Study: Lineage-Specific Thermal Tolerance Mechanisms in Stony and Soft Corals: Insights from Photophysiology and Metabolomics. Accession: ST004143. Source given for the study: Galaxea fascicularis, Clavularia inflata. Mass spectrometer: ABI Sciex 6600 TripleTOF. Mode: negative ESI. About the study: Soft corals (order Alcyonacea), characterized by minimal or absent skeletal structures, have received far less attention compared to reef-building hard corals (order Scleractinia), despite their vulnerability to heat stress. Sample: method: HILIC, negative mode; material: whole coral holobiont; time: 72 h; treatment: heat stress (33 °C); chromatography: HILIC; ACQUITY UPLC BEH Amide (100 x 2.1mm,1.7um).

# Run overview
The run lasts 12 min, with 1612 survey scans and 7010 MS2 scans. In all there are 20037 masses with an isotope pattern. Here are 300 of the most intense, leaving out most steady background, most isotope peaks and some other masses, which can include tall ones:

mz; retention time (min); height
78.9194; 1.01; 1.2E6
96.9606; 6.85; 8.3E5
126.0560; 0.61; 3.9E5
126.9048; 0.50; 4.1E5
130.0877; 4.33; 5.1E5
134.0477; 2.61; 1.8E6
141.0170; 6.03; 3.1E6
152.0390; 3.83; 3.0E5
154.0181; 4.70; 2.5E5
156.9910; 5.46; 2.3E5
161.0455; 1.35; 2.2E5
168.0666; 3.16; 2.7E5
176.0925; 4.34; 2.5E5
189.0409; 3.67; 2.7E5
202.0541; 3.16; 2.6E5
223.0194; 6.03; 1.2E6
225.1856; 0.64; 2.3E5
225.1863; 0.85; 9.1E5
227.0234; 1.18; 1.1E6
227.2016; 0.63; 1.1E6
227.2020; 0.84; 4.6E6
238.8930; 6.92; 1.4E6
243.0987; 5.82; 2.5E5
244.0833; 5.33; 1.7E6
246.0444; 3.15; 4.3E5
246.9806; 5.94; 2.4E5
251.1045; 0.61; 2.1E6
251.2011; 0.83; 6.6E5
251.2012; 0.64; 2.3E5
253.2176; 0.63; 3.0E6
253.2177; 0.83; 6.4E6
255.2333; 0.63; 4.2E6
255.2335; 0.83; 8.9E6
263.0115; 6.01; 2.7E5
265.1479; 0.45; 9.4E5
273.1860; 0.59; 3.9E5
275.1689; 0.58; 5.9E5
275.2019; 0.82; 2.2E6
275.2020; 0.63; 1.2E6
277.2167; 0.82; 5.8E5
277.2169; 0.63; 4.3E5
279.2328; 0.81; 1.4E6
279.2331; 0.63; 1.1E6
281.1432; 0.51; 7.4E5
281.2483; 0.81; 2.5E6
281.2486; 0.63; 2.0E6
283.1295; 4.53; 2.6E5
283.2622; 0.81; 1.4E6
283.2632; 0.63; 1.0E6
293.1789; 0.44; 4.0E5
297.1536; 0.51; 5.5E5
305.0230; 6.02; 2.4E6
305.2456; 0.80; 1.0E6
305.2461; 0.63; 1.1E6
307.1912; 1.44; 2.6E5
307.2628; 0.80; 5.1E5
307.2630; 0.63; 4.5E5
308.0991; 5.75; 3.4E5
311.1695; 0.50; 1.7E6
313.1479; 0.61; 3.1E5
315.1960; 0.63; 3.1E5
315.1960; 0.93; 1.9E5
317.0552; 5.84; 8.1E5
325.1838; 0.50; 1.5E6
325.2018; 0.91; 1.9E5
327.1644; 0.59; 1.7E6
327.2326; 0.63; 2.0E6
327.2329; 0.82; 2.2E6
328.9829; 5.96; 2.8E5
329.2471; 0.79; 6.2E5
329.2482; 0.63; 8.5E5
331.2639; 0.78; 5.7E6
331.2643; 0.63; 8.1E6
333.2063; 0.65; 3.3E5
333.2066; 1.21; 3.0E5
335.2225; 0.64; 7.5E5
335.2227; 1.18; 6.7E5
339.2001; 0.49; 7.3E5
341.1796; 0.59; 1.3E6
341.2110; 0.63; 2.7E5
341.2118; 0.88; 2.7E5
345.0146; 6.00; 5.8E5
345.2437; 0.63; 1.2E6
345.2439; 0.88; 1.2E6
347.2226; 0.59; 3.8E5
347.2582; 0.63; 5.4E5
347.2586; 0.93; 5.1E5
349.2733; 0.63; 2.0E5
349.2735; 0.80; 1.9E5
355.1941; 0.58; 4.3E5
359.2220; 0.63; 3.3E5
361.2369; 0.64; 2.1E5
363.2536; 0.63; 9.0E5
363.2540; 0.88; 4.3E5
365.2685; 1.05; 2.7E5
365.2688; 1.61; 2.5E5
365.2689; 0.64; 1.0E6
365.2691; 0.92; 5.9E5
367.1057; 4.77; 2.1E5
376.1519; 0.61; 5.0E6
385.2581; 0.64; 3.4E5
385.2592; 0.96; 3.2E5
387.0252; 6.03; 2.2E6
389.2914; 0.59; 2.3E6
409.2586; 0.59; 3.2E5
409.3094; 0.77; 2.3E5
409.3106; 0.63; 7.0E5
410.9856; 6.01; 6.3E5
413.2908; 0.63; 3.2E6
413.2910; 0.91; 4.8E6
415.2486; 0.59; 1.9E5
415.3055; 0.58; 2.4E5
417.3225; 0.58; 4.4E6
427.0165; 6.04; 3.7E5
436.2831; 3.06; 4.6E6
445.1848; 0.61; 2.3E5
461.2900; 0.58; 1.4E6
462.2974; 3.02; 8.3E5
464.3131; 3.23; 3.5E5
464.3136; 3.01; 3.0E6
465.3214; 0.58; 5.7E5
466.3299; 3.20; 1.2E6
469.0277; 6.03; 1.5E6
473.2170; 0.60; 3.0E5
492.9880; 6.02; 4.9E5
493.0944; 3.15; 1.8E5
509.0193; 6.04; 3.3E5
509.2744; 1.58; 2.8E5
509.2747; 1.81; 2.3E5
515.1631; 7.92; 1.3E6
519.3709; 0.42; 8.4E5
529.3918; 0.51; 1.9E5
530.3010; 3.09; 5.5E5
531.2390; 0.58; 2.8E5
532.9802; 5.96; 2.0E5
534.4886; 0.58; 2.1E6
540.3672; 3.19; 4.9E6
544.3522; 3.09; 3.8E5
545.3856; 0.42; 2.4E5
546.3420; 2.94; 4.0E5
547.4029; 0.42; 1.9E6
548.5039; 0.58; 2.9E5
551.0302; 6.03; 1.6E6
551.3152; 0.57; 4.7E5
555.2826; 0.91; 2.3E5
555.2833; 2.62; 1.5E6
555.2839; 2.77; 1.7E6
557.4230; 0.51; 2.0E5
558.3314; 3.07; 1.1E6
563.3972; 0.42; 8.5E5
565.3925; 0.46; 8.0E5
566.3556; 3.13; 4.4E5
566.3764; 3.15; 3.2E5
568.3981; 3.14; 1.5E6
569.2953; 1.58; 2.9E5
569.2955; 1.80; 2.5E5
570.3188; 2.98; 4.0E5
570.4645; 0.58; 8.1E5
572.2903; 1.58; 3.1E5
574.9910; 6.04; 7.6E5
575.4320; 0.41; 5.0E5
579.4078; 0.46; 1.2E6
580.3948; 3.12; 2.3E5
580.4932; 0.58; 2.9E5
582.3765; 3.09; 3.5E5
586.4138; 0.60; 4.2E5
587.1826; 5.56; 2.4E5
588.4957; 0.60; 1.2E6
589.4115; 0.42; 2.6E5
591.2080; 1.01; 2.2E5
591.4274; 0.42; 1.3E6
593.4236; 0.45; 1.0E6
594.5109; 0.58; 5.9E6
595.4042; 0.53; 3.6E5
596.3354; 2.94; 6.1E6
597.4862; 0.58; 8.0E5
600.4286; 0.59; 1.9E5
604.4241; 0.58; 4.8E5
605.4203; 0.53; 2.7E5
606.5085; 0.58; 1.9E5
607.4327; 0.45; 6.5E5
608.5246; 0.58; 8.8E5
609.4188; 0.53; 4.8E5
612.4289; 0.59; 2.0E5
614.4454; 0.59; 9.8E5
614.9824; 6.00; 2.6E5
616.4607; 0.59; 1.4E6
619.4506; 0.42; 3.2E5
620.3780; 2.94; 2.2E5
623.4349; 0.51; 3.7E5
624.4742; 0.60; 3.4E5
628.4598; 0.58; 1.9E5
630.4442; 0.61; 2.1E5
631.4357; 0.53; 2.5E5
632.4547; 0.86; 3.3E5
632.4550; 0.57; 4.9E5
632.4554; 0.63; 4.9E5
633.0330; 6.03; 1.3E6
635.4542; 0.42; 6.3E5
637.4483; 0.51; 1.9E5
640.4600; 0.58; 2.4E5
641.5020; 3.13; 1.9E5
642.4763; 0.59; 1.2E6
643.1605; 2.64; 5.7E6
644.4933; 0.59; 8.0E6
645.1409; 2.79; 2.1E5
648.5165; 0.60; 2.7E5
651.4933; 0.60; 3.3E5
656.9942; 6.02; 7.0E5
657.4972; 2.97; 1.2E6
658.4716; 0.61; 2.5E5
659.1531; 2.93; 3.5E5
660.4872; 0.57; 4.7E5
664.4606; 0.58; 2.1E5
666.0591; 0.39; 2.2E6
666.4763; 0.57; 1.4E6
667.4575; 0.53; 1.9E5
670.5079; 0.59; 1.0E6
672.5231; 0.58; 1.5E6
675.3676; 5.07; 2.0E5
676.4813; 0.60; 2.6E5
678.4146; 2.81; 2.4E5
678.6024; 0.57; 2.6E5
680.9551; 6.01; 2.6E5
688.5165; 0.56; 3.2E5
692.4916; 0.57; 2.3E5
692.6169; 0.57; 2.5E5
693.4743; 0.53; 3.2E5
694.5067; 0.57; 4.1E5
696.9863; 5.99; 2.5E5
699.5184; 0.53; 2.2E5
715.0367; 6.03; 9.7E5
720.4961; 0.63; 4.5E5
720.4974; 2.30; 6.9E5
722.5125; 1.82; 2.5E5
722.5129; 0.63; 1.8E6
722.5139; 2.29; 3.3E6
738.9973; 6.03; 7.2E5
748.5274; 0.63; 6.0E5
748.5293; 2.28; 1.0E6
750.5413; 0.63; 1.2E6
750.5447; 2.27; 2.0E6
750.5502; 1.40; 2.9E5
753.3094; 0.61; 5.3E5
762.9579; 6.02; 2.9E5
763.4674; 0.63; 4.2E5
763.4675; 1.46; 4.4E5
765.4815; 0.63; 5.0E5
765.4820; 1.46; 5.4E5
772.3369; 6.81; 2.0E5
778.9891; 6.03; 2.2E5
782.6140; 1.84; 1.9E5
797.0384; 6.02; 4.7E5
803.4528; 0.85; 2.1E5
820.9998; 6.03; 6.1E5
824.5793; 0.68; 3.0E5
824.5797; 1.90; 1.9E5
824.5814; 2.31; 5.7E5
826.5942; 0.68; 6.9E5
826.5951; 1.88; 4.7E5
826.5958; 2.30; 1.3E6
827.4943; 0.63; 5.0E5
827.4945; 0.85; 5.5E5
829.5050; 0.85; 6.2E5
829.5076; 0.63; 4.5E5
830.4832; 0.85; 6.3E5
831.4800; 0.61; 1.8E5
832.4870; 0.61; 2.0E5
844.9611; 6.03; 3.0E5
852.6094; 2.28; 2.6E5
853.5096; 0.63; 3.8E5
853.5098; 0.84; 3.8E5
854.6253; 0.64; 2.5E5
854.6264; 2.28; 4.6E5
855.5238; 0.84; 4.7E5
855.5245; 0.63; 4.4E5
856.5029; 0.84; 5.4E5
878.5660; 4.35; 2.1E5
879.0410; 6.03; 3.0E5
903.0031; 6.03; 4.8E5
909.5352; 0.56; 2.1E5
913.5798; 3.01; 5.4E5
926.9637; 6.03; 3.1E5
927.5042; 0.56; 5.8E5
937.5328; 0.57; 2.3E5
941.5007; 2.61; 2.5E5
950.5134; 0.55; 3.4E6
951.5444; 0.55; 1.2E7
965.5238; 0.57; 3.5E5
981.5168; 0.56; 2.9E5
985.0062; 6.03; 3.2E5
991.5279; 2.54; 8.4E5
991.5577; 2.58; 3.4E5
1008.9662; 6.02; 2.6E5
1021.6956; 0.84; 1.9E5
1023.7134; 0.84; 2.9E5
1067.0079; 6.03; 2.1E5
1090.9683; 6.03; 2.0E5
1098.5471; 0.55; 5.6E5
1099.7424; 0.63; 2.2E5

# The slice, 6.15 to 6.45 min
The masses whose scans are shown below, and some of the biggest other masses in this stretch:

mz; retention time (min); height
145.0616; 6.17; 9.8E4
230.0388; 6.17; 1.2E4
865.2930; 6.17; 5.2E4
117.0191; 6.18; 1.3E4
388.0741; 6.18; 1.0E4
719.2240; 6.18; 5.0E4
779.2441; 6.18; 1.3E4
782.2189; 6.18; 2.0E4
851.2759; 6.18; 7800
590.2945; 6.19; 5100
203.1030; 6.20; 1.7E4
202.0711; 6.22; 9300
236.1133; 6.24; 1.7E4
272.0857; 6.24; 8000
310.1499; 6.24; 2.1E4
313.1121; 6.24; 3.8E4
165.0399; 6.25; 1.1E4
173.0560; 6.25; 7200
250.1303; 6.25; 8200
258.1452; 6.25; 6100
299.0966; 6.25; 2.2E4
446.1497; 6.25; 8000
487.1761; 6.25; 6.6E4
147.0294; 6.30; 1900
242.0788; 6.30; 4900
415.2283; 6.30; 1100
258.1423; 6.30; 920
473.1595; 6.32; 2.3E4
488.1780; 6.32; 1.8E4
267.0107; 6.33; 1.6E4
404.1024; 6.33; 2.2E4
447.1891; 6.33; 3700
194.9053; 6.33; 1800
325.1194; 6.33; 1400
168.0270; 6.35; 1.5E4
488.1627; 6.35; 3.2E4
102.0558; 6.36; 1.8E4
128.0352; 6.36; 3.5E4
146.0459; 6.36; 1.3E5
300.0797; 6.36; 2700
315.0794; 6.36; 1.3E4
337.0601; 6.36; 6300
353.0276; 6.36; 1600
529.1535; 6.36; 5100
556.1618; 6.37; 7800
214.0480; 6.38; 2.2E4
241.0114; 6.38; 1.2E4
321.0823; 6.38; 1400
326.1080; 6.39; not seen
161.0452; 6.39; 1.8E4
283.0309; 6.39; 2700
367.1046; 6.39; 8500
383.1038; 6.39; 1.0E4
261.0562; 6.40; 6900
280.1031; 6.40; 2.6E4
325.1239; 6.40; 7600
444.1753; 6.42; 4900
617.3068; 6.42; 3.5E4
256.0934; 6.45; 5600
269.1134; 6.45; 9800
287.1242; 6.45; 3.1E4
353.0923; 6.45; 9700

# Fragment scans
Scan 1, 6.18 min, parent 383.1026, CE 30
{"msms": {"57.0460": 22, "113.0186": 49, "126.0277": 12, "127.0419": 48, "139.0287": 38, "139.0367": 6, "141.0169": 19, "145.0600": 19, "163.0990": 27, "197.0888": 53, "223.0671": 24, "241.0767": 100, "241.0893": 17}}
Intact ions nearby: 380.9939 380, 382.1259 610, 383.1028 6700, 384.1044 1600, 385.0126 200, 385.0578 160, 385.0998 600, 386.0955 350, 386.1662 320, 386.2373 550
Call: Formula candidates: C15H19N4O6S- 0.67. If right, neutral C15H20N4O6S, [M-H]-. Assuming C15H19N4O6S-: assigned product ions: 241.0893 C12H17O3S-, 197.0888 C4H13N4O5-, 163.0990 C8H11N4-, 139.0367 C2H7N2O5-, 113.0186 C4H5N2S-, 57.0460 C2H5N2-.

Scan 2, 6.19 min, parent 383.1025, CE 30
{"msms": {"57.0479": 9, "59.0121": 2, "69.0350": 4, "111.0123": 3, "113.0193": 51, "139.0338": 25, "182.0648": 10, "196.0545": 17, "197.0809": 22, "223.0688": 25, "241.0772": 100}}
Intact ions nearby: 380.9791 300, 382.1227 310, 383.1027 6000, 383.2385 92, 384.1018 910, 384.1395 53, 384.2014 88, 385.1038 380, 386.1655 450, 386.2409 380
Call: Formula candidates: C18H18F3N2O2S- 0.21.

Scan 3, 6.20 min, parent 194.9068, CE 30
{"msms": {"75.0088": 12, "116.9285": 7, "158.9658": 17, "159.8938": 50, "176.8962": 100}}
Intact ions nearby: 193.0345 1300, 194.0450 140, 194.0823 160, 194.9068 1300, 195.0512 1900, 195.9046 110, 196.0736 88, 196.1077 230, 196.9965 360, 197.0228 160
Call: Likely inorganic or metal-containing ion. The spectrum may be mixed.

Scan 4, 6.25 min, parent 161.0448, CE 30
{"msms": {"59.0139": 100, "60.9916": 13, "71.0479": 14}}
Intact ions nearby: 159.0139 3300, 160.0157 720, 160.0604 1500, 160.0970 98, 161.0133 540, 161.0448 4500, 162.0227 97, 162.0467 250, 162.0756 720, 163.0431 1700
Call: Composition C6H9O5-; not identified further.
Peak assignments: 59.0139 = C2H3O2-

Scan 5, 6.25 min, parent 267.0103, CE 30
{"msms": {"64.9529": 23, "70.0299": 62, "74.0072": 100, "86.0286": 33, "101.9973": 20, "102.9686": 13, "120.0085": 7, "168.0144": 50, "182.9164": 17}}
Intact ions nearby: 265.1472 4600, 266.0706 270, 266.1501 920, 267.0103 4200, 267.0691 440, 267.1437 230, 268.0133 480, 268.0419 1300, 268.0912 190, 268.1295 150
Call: Ion C7H11N2O5S2-, likely [M-H]- of C7H12N2O5S2; structure open.
Ranked candidates for C7H12N2O5S2 [M-H]-: NC(CSSCC(NC=O)C(=O)O)C(=O)O (in silico), p=0.14; NC(CSSCC(N)(C=O)C(=O)O)C(=O)O, p=0.05; NC(CSSC(C=O)C(N)C(=O)O)C(=O)O, p=0.04; not listed, p=0.77
Peak assignments: 64.9529 = HS2-; 70.0299 = C3H4NO-; 74.0072 = C2H4NS-; 102.9686 = C3H3S2-

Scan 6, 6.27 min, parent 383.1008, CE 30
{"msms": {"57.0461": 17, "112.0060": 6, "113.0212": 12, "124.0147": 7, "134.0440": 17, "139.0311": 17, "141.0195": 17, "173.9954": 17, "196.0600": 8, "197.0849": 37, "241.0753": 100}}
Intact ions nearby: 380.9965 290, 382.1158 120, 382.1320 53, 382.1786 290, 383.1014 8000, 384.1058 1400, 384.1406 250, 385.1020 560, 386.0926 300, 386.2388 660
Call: Ion formula probably C14H16N5O8-. What was isolated is the M+1 isotope of that ion.

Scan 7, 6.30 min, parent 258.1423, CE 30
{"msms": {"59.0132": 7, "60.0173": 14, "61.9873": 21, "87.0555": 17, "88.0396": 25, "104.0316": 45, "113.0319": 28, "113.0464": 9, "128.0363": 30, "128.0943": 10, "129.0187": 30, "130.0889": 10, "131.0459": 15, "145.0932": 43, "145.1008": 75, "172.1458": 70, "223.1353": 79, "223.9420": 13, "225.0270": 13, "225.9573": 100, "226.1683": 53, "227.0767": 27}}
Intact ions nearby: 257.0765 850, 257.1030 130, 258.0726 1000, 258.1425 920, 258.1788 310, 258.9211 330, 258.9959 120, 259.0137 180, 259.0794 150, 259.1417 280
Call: By mass alone: 88.0396 C3H6NO2-, 87.0555 C3H7N2O-, 59.0132 C2H3O2-. The spectrum may be mixed.

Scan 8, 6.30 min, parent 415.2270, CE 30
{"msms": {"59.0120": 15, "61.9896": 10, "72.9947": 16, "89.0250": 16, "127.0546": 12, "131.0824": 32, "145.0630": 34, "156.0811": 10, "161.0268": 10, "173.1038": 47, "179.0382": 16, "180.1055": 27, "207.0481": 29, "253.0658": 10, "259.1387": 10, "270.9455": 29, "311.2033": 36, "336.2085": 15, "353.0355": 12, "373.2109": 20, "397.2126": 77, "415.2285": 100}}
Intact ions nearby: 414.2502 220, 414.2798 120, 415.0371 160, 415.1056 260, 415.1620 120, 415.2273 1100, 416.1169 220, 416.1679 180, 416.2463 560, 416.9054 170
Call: Ion formula probably C17H31N6O6-. A better scan would help confirm this.
Peak assignments: 89.0250 = C3H5O3-; 127.0546 = C10H7-; 131.0824 = C5H11N2O2-; 156.0811 = C11H10N-; 173.1038 = C6H13N4O2-; 311.2033 = C10H27N6O5-; 373.2109 = C16H29N4O6- (loss of CH2N2); 415.2285 = precursor

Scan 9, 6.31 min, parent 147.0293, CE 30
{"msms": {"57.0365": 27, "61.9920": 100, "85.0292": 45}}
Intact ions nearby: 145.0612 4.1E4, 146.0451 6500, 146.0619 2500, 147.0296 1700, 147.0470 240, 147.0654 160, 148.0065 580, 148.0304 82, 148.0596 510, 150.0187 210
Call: Composition C5H7O5-; not identified further. Much of the strong signal is not assigned to this ion.

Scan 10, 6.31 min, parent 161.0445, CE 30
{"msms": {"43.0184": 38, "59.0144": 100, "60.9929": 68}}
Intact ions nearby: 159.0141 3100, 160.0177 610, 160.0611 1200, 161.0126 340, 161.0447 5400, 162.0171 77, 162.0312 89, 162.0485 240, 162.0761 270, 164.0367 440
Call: Ion C6H9O5-, likely [M-H]- of C6H10O5; structure open.
Ranked candidates for C6H10O5 [M-H]-: CC(=O)OCC(CO)C(=O)O (in silico), p=0.10; CC(=O)OC(C(=O)O)C(C)O (in silico), p=0.03; not listed, p=0.87
Peak assignments: 43.0184 = C2H3O-; 59.0144 = C2H3O2-; 60.9929 = CHO3-

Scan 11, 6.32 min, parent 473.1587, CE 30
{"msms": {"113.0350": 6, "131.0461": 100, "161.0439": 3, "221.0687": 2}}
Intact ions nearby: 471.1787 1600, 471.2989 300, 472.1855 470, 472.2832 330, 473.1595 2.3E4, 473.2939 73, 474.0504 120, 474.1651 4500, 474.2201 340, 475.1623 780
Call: By mass alone: 113.0350 C4H5N2O2-. Formula candidates: C20H29N2O9S- 0.19.

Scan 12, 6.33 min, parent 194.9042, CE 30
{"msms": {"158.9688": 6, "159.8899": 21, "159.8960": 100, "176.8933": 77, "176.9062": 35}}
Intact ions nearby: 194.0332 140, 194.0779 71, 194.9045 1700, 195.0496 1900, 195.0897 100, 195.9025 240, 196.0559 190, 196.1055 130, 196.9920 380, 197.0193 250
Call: Likely inorganic or metal-containing ion. A better scan would help confirm this. The spectrum may be mixed.

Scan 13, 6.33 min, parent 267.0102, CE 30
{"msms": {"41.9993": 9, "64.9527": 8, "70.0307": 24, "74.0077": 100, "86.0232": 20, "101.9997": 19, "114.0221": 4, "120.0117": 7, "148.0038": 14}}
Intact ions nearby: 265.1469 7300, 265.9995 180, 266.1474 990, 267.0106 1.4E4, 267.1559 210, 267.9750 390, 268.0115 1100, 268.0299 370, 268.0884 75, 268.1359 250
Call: Ion C7H11N2O5S2-, likely [M-H]- of C7H12N2O5S2; structure open. Class: Carboxylic acids and derivatives.
Ranked candidates for C7H12N2O5S2 [M-H]-: NC(CSSCC(NC=O)C(=O)O)C(=O)O (in silico), p=0.17; NC(CSSCC(N)(C=O)C(=O)O)C(=O)O, p=0.05; NC(CSSC(C=O)C(N)C(=O)O)C(=O)O, p=0.04; not listed, p=0.74
Peak assignments: 41.9993 = CNO-; 64.9527 = HS2-; 70.0307 = C3H4NO-; 74.0077 = C2H4NS-; 120.0117 = C3H6NO2S-

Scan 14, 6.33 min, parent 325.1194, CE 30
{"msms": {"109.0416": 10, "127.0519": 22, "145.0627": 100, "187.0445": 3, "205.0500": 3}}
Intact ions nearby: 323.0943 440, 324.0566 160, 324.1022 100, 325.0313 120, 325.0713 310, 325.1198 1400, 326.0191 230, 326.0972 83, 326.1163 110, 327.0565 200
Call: Formula candidates: C18H17N2O4- 0.44.

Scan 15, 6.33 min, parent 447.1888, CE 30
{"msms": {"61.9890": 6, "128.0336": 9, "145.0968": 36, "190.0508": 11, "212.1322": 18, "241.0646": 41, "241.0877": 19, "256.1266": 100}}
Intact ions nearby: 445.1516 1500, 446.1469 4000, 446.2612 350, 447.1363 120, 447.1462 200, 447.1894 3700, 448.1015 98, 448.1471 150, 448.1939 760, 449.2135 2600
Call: Unassigned.

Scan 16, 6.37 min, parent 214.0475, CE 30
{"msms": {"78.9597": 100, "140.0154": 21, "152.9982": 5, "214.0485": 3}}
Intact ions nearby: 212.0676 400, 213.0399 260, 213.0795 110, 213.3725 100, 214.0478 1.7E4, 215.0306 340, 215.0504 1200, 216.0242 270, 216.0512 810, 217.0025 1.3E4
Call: [M-H]- of C5H14NO6P, probably glycerol-3-phosphoethanolamine, NCCOP(=O)(O)OCC(O)CO.
Ranked candidates for C5H14NO6P [M-H]-: glycerol-3-phosphoethanolamine, NCCOP(=O)(O)OCC(O)CO, p=0.77; NCCOP(=O)(O)OC(CO)CO (in silico), p=0.03; not listed, p=0.20
Peak assignments: 78.9597 = O3P- metaphosphate; 214.0485 = precursor

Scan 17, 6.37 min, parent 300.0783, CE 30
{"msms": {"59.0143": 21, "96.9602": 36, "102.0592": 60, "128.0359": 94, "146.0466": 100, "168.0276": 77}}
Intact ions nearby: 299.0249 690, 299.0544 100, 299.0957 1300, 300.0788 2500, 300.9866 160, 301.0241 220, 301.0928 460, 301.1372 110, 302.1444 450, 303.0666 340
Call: By mass alone: 128.0359 C5H6NO3-, 59.0143 C2H3O2-.

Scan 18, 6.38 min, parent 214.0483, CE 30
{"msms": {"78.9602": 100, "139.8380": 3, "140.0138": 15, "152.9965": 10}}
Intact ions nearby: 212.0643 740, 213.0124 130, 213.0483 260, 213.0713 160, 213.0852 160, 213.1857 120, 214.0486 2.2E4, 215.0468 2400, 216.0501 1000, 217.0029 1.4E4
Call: Composition C5H13NO6P-; not identified further.
Peak assignments: 78.9602 = O3P-; 152.9965 = C3H6O5P- (loss of C2H7NO)

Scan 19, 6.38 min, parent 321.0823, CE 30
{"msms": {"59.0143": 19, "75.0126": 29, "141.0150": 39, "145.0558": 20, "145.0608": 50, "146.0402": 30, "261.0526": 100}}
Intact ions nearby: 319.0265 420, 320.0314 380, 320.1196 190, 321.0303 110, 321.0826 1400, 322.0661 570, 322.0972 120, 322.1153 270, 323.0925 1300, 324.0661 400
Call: By mass alone: 145.0608 C5H9N2O3-, 59.0143 C2H3O2-.

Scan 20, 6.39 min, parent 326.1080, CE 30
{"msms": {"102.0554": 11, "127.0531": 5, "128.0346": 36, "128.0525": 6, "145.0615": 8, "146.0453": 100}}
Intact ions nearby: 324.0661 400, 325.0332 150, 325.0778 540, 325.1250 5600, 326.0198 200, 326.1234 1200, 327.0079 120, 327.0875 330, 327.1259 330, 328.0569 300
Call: Ion formula probably C11H20NO10-.
Ranked candidates for C11H21NO10 [M-H]-: NC(CCC(=O)OC(O)C(O)C(O)C(O)C(O)CO)C(=O)O, p=0.11; NC(CCC(=O)O)C(=O)OC(O)C(O)C(O)C(O)C(O)CO (in silico), p=0.05; not listed, p=0.84
Peak assignments: 102.0554 = C4H8NO2-; 128.0346 = C5H6NO3-; 146.0453 = C5H8NO4-

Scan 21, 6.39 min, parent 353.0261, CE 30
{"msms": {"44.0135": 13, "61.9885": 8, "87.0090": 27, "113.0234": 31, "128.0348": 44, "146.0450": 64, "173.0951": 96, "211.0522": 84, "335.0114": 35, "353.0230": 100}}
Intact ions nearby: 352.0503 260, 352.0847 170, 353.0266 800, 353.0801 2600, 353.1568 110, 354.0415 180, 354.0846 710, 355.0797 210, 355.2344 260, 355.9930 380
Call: By mass alone: 128.0348 C5H6NO3-, 87.0090 C3H3O3-. The spectrum may be mixed.

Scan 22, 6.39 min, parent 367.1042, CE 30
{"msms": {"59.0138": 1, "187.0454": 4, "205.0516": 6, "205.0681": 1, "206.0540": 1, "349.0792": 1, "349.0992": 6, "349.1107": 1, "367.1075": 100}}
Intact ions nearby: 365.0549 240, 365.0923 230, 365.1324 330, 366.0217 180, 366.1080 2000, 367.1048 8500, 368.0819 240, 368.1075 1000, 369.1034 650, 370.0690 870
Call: Precursor loses C6H10O5 to 205.0516. By mass alone: 59.0138 C2H3O2-.

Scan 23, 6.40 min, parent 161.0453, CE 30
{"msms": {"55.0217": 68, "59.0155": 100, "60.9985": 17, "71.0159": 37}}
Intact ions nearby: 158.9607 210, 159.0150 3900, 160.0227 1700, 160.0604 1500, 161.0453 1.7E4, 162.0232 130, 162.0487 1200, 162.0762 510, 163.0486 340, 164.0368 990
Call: Composition C6H9O5-; not identified further. A better scan would help confirm this. Much of the strong signal is not assigned to this ion.

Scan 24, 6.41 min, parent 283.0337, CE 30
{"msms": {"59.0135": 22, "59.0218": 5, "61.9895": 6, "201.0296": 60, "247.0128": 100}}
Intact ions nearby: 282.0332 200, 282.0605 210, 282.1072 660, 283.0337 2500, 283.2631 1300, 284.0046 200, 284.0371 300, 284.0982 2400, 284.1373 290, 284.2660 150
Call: Precursor loses 2 H2O to 247.0128. By mass alone: 59.0135 C2H3O2-. Formula candidates: C7H12N2O8P- 0.18.

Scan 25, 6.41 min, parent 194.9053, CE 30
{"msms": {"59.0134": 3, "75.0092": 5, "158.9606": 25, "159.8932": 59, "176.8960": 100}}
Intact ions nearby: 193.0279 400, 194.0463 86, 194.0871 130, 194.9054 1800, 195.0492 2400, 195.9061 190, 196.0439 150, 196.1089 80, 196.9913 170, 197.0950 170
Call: Likely inorganic or metal-containing ion. A better scan would help confirm this. The spectrum may be mixed.

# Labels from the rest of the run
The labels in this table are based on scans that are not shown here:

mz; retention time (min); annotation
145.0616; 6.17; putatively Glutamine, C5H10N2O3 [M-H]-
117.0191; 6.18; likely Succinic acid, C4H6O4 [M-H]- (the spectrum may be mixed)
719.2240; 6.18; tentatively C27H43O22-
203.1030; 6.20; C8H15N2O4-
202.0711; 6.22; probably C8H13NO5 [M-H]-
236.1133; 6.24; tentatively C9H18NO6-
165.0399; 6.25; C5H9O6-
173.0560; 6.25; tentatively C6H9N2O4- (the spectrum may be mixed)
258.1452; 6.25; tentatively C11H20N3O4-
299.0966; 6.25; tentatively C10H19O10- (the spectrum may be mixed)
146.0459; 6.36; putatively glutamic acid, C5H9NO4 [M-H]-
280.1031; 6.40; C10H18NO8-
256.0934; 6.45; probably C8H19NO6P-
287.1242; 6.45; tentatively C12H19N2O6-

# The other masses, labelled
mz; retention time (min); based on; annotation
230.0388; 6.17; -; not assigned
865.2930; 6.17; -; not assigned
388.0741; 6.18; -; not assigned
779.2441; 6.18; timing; probably [M+CH3COO]- of the molecule that gives 719.2240 (tentatively C27H44O22)
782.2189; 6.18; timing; probably [M+NO3]- of the molecule that gives 719.2240 (tentatively C27H44O22)
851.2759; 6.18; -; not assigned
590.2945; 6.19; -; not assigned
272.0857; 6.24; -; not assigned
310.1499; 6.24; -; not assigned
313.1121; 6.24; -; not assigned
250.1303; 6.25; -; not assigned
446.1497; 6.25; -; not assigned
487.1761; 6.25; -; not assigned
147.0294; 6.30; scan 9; probably C5H7O5- (the spectrum may be mixed)
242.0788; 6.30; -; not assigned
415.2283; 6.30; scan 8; tentatively C17H31N6O6-
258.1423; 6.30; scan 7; not assigned
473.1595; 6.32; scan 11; not assigned
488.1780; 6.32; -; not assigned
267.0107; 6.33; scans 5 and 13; probably C7H12N2O5S2 [M-H]-
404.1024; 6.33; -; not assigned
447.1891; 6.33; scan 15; not assigned
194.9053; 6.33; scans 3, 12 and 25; probably an inorganic or metal-containing ion
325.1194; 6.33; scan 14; not assigned
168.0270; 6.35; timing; probably [M+Na-2H]- of the molecule that gives 146.0459 (putatively glutamic acid)
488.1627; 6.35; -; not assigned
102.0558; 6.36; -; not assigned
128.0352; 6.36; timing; probably [M-H-H2O]- of the molecule that gives 146.0459 (putatively glutamic acid)
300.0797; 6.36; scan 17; not assigned
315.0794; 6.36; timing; probably [2M+Na-2H]- of the molecule that gives 146.0459 (putatively glutamic acid)
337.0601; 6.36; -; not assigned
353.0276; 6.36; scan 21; not assigned
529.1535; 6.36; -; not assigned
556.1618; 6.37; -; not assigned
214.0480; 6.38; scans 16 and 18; likely glycerol-3-phosphoethanolamine, C5H14NO6P [M-H]-
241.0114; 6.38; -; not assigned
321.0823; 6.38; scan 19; not assigned
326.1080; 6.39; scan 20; tentatively C11H20NO10- (not in the survey scan, so doubtful)
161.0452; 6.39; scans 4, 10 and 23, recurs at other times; probably C6H10O5 [M-H]- (perhaps background, or a peak's tail)
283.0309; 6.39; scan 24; not assigned
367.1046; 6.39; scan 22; not assigned
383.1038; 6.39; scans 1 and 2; not assigned
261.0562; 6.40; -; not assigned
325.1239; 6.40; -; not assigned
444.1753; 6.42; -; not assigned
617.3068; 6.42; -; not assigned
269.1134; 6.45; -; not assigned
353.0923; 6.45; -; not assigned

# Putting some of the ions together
- At 6.18 min, 3 masses probably come from one molecule, C27H44O22: 719.2240 [M-H]-, 779.2441 [M+CH3COO]- and 782.2189 [M+NO3]-.
- At 6.36 min, 4 masses probably come from one molecule, putatively glutamic acid (C5H9NO4): 146.0459 [M-H]-, 168.0270 [M+Na-2H]-, 128.0352 [M-H-H2O]- and 315.0794 [2M+Na-2H]-.